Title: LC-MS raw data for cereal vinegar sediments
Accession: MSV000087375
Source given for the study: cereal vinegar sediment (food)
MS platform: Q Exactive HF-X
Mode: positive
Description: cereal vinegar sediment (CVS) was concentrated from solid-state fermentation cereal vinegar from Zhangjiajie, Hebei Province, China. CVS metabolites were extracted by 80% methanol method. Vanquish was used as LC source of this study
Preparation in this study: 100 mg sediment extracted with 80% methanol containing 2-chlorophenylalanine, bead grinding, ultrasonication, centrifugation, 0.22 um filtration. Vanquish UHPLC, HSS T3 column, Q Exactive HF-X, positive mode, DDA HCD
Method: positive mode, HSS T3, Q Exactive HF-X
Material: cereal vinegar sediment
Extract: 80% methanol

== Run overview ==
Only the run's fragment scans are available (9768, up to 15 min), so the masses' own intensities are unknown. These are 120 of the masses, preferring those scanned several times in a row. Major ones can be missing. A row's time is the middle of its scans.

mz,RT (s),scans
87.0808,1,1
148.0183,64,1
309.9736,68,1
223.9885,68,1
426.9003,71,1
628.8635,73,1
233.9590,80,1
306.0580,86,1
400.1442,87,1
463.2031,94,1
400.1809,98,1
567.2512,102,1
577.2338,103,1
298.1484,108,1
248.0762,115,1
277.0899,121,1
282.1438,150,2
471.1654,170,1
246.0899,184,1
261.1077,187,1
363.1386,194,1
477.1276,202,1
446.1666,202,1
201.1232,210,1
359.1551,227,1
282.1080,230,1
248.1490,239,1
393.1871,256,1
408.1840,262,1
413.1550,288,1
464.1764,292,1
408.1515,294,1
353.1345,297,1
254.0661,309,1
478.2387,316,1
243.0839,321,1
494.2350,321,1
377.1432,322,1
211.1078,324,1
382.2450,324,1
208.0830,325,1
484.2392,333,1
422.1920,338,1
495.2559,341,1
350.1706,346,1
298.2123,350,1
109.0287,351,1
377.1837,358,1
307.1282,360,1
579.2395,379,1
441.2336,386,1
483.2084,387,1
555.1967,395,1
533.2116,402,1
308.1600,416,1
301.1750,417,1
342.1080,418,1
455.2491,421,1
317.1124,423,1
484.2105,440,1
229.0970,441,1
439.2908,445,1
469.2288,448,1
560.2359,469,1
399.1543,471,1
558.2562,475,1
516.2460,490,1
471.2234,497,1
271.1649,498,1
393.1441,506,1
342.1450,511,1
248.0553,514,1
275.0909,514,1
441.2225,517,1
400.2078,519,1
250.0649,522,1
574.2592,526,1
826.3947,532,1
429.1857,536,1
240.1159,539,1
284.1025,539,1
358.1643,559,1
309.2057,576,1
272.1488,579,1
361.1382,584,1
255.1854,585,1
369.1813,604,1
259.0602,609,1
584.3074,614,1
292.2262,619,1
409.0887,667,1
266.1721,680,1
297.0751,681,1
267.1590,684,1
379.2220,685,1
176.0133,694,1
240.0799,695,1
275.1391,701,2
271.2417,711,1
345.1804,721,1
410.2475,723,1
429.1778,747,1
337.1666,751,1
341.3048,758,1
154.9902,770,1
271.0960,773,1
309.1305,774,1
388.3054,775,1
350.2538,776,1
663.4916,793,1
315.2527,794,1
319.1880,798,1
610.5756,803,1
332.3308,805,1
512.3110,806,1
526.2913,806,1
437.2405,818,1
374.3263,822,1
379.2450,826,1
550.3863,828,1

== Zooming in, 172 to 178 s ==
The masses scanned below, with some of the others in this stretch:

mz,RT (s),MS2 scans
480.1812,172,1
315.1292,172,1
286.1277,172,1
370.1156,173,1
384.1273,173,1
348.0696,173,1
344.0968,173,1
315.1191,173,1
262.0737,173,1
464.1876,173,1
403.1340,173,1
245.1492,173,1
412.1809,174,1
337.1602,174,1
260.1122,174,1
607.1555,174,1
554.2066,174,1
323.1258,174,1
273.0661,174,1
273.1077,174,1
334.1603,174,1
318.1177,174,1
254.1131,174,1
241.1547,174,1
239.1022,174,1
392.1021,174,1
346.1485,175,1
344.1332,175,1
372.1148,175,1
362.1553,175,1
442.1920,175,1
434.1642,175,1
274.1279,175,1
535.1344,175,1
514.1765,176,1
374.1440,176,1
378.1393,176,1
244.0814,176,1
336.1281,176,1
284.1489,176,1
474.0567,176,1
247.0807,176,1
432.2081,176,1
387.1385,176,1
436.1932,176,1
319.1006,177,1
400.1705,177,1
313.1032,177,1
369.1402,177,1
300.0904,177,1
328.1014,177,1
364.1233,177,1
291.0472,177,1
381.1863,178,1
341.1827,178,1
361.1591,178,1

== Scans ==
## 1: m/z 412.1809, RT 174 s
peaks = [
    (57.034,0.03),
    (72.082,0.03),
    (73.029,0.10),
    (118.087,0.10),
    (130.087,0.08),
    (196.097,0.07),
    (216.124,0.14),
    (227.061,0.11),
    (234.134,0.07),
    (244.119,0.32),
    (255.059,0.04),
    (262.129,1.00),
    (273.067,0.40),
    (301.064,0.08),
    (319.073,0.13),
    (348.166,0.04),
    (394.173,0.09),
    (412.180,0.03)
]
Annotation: Likely formula C16H29NO11 ([M+H]+, ion C16H30NO11+). Class: Carboxylic acids and derivatives.
Peak assignments: 73.029 C3H5O2+ | 118.087 C5H12NO2+ | 130.087 C6H12NO2+ | 196.097 C10H14NO3+ | 216.124 C10H18NO4+ | 234.134 C10H20NO5+ | 244.119 C11H18NO5+ | 262.129 C11H20NO6+ | 348.166 C15H26NO8+ (loss of CH2O2 + H2O) | 394.173 C16H28NO10+ (loss of H2O) | 412.180 C16H30NO11+ precursor

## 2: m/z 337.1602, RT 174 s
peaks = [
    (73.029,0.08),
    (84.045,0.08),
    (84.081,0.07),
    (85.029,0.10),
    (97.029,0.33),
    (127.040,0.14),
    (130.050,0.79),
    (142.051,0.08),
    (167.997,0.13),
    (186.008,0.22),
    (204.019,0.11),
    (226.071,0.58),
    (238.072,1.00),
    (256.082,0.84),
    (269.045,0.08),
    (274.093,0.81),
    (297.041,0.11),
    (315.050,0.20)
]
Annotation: Ion formula probably C13H25N2O8+.
Peak assignments: 73.029 C3H5O2+ | 84.045 C4H6NO+ | 84.081 C5H10N+ | 85.029 C4H5O2+ | 97.029 C5H5O2+ | 127.040 C6H7O3+ | 130.050 C5H8NO3+ | 142.051 C6H8NO3+ | 226.071 C10H12NO5+ | 238.072 C11H12NO5+ | 256.082 C11H14NO6+ | 274.093 C11H16NO7+

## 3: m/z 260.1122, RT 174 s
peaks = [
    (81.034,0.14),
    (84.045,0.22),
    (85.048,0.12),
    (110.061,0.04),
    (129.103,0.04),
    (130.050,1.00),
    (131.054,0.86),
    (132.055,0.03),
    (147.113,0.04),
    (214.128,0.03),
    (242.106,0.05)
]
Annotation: Likely formula C11H17NO6 ([M+H]+, ion C11H18NO6+).
Peak assignments: 81.034 C5H5O+ | 84.045 C4H6NO+ | 130.050 C5H8NO3+

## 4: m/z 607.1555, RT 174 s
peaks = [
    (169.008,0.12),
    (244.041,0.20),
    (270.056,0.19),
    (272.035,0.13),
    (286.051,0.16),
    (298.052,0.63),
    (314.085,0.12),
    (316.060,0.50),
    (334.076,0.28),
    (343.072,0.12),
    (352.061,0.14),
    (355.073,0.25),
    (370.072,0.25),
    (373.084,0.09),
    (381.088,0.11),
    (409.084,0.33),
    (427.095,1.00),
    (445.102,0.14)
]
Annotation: Precursor loses C6H12O6 to 427.095.

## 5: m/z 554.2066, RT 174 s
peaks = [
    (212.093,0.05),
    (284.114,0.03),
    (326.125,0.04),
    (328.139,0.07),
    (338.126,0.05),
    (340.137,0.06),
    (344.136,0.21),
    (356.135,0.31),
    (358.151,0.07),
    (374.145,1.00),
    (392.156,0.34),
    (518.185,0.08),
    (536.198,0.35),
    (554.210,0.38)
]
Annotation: Precursor loses H2O to 536.198, C6H10O5 to 392.156, C6H12O6 to 374.145.

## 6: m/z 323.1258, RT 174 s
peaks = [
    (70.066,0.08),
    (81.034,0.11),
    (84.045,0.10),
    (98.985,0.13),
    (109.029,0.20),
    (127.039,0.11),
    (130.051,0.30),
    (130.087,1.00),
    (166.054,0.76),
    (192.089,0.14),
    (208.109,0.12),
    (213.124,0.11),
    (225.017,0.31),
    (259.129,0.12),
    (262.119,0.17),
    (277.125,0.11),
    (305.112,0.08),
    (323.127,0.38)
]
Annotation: Fragments with one fitting formula: 130.087 C6H12NO2+, 130.051 C5H8NO3+, 127.039 C6H7O3+, 109.029 C6H5O2+, 84.045 C4H6NO+, 81.034 C5H5O+.

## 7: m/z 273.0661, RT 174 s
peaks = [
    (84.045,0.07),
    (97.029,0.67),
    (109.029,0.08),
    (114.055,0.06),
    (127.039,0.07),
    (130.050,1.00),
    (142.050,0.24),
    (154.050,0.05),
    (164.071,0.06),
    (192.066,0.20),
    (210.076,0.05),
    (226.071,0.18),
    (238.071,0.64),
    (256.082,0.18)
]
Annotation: Fragments with one fitting formula: 142.050 C6H8NO3+, 130.050 C5H8NO3+, 114.055 C5H8NO2+, 109.029 C6H5O2+, 97.029 C5H5O2+, 84.045 C4H6NO+.

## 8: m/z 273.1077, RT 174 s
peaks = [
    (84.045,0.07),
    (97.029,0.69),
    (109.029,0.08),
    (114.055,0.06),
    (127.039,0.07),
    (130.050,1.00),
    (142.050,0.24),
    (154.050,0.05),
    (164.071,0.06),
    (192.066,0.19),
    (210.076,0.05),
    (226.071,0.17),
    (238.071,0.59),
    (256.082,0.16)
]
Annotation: The ion is C11H17N2O6+. Class: Carboxylic acids and derivatives.
Peak assignments: 84.045 C4H6NO+ | 97.029 C5H5O2+ | 109.029 C6H5O2+ | 114.055 C5H8NO2+ | 127.039 C6H7O3+ | 130.050 C5H8NO3+ | 142.050 C6H8NO3+ | 154.050 C7H8NO3+ | 164.071 C9H10NO2+ | 192.066 C10H10NO3+ | 210.076 C10H12NO4+ (loss of CH5NO2) | 226.071 C10H12NO5+ (loss of CH5NO) | 238.071 C11H12NO5+ (loss of H2O + NH3) | 256.082 C11H14NO6+ (loss of NH3)

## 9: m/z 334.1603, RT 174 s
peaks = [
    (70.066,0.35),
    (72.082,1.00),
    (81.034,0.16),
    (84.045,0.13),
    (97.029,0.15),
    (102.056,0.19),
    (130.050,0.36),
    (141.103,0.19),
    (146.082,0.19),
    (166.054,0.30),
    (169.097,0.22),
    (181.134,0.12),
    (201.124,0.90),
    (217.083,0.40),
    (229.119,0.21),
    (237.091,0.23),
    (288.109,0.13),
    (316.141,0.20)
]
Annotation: Likely formula C13H23N3O7 ([M+H]+, ion C13H24N3O7+).
Peak assignments: 70.066 C4H8N+ | 72.082 C4H10N+ | 81.034 C5H5O+ | 84.045 C4H6NO+ | 97.029 C5H5O2+ | 102.056 C4H8NO2+ | 130.050 C5H8NO3+ | 141.103 C7H13N2O+ | 146.082 C6H12NO3+ | 166.054 C11H6N2+• | 169.097 C8H13N2O2+ | 181.134 C10H17N2O+ | 201.124 C9H17N2O3+ | 217.083 C8H13N2O5+ | 229.119 C10H17N2O4+ | 288.109 C12H18NO7+ (loss of CH6N2)

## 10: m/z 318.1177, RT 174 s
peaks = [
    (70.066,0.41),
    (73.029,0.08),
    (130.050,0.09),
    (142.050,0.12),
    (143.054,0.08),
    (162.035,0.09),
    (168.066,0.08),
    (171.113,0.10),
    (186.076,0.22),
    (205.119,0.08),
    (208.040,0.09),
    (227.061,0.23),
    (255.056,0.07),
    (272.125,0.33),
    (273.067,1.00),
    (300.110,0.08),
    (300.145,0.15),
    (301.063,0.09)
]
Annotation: Ion formula probably C13H20NO8+. Another ion of the same compound would help confirm this.

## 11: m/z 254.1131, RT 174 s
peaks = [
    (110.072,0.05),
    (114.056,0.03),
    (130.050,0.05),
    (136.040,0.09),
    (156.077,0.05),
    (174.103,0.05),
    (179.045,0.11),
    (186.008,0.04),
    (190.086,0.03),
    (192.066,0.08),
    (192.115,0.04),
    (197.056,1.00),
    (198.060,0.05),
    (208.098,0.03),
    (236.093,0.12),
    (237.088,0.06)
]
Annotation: Ion formula probably C11H16N3O4+.
Peak assignments: 110.072 C5H8N3+ | 130.050 C5H8NO3+ | 136.040 C7H6NO2+ | 156.077 C6H10N3O2+ (loss of C5H6O2) | 174.103 C10H12N3+ (loss of CH4O4) | 179.045 C8H7N2O3+ (loss of C3H9NO) | 192.066 C10H10NO3+ (loss of CH6N2O) | 197.056 C8H9N2O4+ (loss of C3H7N) | 237.088 C11H13N2O4+ (loss of NH3)

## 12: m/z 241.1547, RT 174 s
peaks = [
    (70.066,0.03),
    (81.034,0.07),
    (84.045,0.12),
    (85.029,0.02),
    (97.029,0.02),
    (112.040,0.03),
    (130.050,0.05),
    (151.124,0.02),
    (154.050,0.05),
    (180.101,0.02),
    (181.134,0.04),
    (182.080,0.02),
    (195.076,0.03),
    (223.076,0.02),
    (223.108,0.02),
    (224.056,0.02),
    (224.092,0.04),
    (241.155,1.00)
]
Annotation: Ion formula probably C12H21N2O3+. Another ion of the same compound would help confirm this.
Peak assignments: 70.066 C4H8N+ | 81.034 C5H5O+ | 84.045 C4H6NO+ | 85.029 C4H5O2+ | 97.029 C5H5O2+ | 112.040 C5H6NO2+ | 130.050 C5H8NO3+ | 151.124 C9H15N2+ (loss of C3H6O3) | 154.050 C7H8NO3+ (loss of C5H13N) | 181.134 C10H17N2O+ (loss of C2H4O2) | 241.155 C12H21N2O3+ precursor

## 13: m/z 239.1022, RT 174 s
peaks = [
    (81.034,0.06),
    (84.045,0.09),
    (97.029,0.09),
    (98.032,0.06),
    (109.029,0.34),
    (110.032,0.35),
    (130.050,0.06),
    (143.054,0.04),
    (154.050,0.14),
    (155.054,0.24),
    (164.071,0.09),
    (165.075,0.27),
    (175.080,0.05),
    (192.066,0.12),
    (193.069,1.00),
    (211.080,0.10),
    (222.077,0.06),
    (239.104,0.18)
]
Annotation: Ion formula probably C11H15N2O4+.

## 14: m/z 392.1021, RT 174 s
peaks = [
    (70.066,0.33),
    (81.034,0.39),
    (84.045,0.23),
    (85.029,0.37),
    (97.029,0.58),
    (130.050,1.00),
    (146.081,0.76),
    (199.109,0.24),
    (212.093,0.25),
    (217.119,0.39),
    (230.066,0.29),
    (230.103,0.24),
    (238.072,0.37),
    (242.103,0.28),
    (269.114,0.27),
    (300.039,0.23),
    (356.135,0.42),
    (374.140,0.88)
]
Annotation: Fragments with one fitting formula: 146.081 C6H12NO3+, 130.050 C5H8NO3+, 97.029 C5H5O2+, 84.045 C4H6NO+, 81.034 C5H5O+, 70.066 C4H8N+. Commonly read as 84.045 (glutamate or glutamine fragment), 70.066 (proline immonium), though other structures fit.

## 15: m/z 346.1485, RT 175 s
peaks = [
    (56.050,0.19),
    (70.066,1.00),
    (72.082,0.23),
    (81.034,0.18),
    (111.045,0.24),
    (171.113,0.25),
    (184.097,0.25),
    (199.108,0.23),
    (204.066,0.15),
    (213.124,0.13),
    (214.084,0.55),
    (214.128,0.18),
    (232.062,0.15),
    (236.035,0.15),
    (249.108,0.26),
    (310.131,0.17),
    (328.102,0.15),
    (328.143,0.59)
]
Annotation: Precursor loses C6H10O5 to 184.097. Fragments with one fitting formula: 171.113 C8H15N2O2+, 111.045 C6H7O2+, 81.034 C5H5O+, 70.066 C4H8N+. Commonly read as 70.066 (proline immonium), though other structures fit.

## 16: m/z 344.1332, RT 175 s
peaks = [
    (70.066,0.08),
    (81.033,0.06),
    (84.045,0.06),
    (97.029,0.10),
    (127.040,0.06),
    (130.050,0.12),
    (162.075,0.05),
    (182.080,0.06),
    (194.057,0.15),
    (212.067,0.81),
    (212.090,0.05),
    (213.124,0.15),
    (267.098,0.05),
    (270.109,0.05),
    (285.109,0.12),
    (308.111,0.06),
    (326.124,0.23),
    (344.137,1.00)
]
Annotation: Precursor loses H2O to 326.124. Fragments with one fitting formula: 130.050 C5H8NO3+, 127.040 C6H7O3+, 97.029 C5H5O2+, 84.045 C4H6NO+, 81.033 C5H5O+, 70.066 C4H8N+.

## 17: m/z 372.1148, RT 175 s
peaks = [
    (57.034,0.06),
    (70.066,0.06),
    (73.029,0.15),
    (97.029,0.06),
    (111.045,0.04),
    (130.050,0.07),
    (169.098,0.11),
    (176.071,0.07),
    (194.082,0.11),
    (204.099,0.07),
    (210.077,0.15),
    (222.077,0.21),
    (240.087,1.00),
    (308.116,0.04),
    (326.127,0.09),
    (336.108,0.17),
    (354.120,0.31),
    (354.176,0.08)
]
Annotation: Comes out with scan 9, and together they fit one molecule, C13H23N3O7, as [M+H]+ there and [M+K]+ here. From this scan alone: Fragments with one fitting formula: 169.098 C8H13N2O2+, 130.050 C5H8NO3+, 97.029 C5H5O2+, 73.029 C3H5O2+, 70.066 C4H8N+.

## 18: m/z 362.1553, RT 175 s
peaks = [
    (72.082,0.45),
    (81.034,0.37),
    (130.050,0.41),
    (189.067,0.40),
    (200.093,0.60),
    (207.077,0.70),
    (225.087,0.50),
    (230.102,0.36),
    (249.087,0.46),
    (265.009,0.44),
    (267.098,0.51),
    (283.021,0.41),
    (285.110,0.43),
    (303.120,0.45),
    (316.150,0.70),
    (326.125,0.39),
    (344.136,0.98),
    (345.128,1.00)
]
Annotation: Fragments with one fitting formula: 130.050 C5H8NO3+, 72.082 C4H10N+.

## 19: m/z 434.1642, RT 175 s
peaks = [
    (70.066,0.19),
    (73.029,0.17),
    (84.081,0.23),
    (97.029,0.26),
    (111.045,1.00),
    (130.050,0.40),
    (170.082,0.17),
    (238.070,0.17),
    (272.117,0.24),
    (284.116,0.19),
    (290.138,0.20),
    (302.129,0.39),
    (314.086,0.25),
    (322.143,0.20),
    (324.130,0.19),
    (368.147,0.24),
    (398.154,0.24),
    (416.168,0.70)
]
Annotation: Fragments with one fitting formula: 170.082 C8H12NO3+, 130.050 C5H8NO3+, 111.045 C6H7O2+, 97.029 C5H5O2+, 84.081 C5H10N+, 73.029 C3H5O2+, 70.066 C4H8N+. Commonly read as 84.081 (lysine or pipecolate immonium), 70.066 (proline immonium), though other structures fit.

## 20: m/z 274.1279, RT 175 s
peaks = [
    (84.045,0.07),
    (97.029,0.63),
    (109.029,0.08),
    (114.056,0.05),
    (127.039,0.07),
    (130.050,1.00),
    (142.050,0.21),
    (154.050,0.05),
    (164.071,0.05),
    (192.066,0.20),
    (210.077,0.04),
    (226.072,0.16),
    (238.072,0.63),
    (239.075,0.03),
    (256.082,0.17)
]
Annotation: Ion formula probably C12H20NO6+.
Peak assignments: 84.045 C4H6NO+ | 97.029 C5H5O2+ | 109.029 C6H5O2+ | 114.056 C5H8NO2+ | 127.039 C6H7O3+ | 130.050 C5H8NO3+ | 142.050 C6H8NO3+ | 154.050 C7H8NO3+ | 164.071 C9H10NO2+ | 192.066 C10H10NO3+ | 210.077 C10H12NO4+ | 226.072 C10H12NO5+

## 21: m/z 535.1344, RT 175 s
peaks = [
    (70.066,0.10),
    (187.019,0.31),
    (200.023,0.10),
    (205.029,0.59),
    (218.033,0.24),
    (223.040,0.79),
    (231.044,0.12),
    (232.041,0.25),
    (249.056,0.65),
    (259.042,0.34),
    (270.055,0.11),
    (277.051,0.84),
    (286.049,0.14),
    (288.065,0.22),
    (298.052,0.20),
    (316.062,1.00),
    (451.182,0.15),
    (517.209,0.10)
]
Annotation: Fragments with one fitting formula: 70.066 C4H8N+. Ranked ion formulas (unconfirmed): C27H23N2O10+, score 0.35.

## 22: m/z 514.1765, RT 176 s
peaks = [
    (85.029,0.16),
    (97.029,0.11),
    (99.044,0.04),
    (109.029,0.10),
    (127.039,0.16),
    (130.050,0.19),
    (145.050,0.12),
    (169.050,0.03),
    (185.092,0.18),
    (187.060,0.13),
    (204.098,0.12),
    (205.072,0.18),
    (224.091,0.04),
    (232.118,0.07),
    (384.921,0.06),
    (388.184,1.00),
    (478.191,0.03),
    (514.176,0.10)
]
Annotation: Ion formula probably C19H32NO15+.

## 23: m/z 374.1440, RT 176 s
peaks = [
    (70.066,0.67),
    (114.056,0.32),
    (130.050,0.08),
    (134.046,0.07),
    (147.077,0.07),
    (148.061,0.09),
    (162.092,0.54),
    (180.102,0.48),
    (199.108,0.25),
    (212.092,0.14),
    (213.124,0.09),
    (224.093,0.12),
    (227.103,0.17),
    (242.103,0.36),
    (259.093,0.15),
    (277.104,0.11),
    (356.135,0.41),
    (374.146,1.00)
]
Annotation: Precursor loses H2O to 356.135, C5H8O4 to 242.103, C6H10O5 to 212.092. Fragments with one fitting formula: 148.061 C5H10NO4+, 147.077 C5H11N2O3+, 130.050 C5H8NO3+, 114.056 C5H8NO2+, 70.066 C4H8N+. Commonly read as 70.066 (proline immonium), though other structures fit.

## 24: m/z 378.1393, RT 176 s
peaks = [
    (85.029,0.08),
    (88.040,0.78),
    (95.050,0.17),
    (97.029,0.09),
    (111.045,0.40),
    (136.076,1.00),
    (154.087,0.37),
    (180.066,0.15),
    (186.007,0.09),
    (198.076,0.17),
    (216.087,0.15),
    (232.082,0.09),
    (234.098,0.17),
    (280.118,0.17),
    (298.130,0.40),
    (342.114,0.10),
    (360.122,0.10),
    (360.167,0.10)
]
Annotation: The ion is C15H24NO10+.
Peak assignments: 85.029 C4H5O2+ | 88.040 C3H6NO2+ | 95.050 C6H7O+ | 97.029 C5H5O2+ | 111.045 C6H7O2+ | 136.076 C8H10NO+ | 154.087 C8H12NO2+ | 180.066 C9H10NO3+ | 198.076 C9H12NO4+ | 216.087 C9H14NO5+ | 232.082 C9H14NO6+ | 234.098 C9H16NO6+ | 280.118 C14H18NO5+ | 298.130 C14H20NO6+ (loss of CH4O4)

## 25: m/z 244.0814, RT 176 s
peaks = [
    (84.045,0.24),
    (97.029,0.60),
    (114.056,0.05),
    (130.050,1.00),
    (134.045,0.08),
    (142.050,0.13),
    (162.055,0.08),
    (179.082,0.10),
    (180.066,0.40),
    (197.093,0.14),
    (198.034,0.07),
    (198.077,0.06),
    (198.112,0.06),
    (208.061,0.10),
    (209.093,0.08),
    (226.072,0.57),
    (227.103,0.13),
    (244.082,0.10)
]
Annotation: The ion is C10H14NO6+. Class: Carboxylic acids and derivatives.
Peak assignments: 84.045 C4H6NO+ | 97.029 C5H5O2+ | 114.056 C5H8NO2+ | 130.050 C5H8NO3+ | 134.045 C4H8NO4+ | 142.050 C6H8NO3+ | 162.055 C9H8NO2+ | 180.066 C9H10NO3+ (loss of CH2O2 + H2O) | 198.077 C9H12NO4+ (loss of CH2O2) | 208.061 C10H10NO4+ (loss of 2 H2O) | 226.072 C10H12NO5+ (loss of H2O) | 244.082 C10H14NO6+ precursor

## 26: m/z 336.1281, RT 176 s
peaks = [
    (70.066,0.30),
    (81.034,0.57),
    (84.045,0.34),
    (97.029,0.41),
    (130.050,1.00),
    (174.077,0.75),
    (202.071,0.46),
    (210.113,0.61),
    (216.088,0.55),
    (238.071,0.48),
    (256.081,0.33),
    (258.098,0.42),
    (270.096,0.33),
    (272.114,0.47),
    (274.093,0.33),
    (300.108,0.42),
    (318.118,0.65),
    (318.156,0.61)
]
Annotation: Ion formula probably C13H22NO9+.
Peak assignments: 70.066 C4H8N+ | 81.034 C5H5O+ | 84.045 C4H6NO+ | 97.029 C5H5O2+ | 130.050 C5H8NO3+ | 174.077 C7H12NO4+ | 202.071 C8H12NO5+ | 210.113 C11H16NO3+ | 216.088 C9H14NO5+ | 238.071 C11H12NO5+ | 258.098 C11H16NO6+ (loss of C2H6O3) | 272.114 C12H18NO6+ (loss of CH2O2 + H2O) | 274.093 C11H16NO7+ (loss of C2H6O2)

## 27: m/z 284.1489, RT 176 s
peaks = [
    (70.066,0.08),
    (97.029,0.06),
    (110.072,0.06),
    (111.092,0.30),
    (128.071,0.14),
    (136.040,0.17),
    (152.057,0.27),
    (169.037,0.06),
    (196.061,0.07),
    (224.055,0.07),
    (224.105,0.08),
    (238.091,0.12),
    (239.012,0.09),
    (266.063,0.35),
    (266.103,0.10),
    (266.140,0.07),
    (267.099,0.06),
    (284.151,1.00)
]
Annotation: Precursor loses H2O to 266.140. Fragments with one fitting formula: 128.071 C6H10NO2+, 111.092 C6H11N2+, 110.072 C5H8N3+, 97.029 C5H5O2+, 70.066 C4H8N+. Commonly read as 110.072 (histidine immonium), 70.066 (proline immonium), though other structures fit.

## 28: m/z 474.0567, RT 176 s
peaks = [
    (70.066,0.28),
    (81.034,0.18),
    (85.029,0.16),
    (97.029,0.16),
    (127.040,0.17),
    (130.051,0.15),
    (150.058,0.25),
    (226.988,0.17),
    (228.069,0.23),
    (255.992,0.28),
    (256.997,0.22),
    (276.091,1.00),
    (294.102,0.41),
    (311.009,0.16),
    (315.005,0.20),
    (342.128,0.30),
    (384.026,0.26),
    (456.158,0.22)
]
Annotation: Fragments with one fitting formula: 130.051 C5H8NO3+, 127.040 C6H7O3+, 97.029 C5H5O2+, 85.029 C4H5O2+, 81.034 C5H5O+, 70.066 C4H8N+. Commonly read as 70.066 (proline immonium), though other structures fit.

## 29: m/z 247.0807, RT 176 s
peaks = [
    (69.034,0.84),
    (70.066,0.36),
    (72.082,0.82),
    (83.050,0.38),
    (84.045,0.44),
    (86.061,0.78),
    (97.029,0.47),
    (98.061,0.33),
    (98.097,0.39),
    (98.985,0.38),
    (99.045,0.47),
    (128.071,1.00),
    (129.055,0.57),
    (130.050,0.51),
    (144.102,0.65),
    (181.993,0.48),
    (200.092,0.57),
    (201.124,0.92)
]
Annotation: Fragments with one fitting formula: 130.050 C5H8NO3+, 129.055 C6H9O3+, 128.071 C6H10NO2+, 99.045 C5H7O2+, 98.061 C5H8NO+, 97.029 C5H5O2+, 86.061 C4H8NO+, 84.045 C4H6NO+, 83.050 C5H7O+, 72.082 C4H10N+, 70.066 C4H8N+, 69.034 C4H5O+. Commonly read as 84.045 (glutamate or glutamine fragment), 70.066 (proline immonium), though other structures fit.

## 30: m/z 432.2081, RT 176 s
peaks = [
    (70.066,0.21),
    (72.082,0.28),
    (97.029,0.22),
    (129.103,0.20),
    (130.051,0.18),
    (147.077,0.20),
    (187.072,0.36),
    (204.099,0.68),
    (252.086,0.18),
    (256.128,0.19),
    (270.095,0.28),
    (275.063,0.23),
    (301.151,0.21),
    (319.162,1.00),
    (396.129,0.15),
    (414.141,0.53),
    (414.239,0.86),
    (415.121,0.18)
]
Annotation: Ion formula probably C17H30N5O8+. This spectrum alone may not be enough to confirm it.
Peak assignments: 70.066 C4H8N+ | 72.082 C4H10N+ | 97.029 C5H5O2+ | 129.103 C6H13N2O+ | 130.051 C5H8NO3+ | 147.077 C5H11N2O3+ | 187.072 C7H11N2O4+ | 204.099 C7H14N3O4+ | 275.063 C8H11N4O7+ | 319.162 C12H23N4O6+

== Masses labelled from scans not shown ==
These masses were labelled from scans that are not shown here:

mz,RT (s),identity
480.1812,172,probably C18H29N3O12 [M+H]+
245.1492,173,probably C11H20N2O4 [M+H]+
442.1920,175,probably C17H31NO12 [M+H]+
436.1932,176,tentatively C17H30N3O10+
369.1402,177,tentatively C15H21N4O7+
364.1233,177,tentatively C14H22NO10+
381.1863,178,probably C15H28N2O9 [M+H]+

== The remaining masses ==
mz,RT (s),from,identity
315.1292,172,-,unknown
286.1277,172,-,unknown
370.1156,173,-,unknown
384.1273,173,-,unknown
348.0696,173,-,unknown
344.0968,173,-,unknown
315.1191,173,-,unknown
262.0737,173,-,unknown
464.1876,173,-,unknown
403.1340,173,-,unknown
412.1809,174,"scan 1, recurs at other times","probably C16H29NO11 [M+H]+ (perhaps background, or a peak's tail)"
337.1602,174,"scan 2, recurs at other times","tentatively C13H25N2O8+ (perhaps background, or a peak's tail)"
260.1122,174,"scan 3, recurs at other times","probably C11H17NO6 [M+H]+ (perhaps background, or a peak's tail)"
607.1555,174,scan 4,unknown
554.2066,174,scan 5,unknown
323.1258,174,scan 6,unknown
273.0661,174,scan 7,unknown
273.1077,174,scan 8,C11H17N2O6+
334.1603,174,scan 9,probably C13H23N3O7 [M+H]+
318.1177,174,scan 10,tentatively C13H20NO8+
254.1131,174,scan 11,tentatively C11H16N3O4+
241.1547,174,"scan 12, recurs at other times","tentatively C12H21N2O3+ (perhaps background, or a peak's tail)"
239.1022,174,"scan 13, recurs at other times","tentatively C11H15N2O4+ (perhaps background, or a peak's tail)"
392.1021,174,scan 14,unknown
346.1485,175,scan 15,unknown
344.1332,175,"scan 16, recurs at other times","unknown (perhaps background, or a peak's tail)"
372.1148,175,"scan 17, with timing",probably [M+K]+ of the molecule that gives 334.1603 (C13H23N3O7)
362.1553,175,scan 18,unknown
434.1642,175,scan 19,unknown
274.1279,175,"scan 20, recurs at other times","tentatively C12H20NO6+ (perhaps background, or a peak's tail)"
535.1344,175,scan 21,unknown
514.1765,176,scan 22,tentatively C19H32NO15+
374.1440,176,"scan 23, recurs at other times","unknown (perhaps background, or a peak's tail)"
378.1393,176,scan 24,C15H24NO10+
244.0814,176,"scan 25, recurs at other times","C10H14NO6+ (perhaps background, or a peak's tail)"
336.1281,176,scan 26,tentatively C13H22NO9+
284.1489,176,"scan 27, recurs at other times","unknown (perhaps background, or a peak's tail)"
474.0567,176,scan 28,unknown
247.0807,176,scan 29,unknown
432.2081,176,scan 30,tentatively C17H30N5O8+
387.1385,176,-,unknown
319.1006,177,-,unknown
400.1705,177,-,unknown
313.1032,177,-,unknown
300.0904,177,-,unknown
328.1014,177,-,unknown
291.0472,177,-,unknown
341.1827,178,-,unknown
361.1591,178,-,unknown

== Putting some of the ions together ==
- At 174 s, 2 masses probably come from one molecule, C13H23N3O7: 334.1603 [M+H]+ and 372.1148 [M+K]+.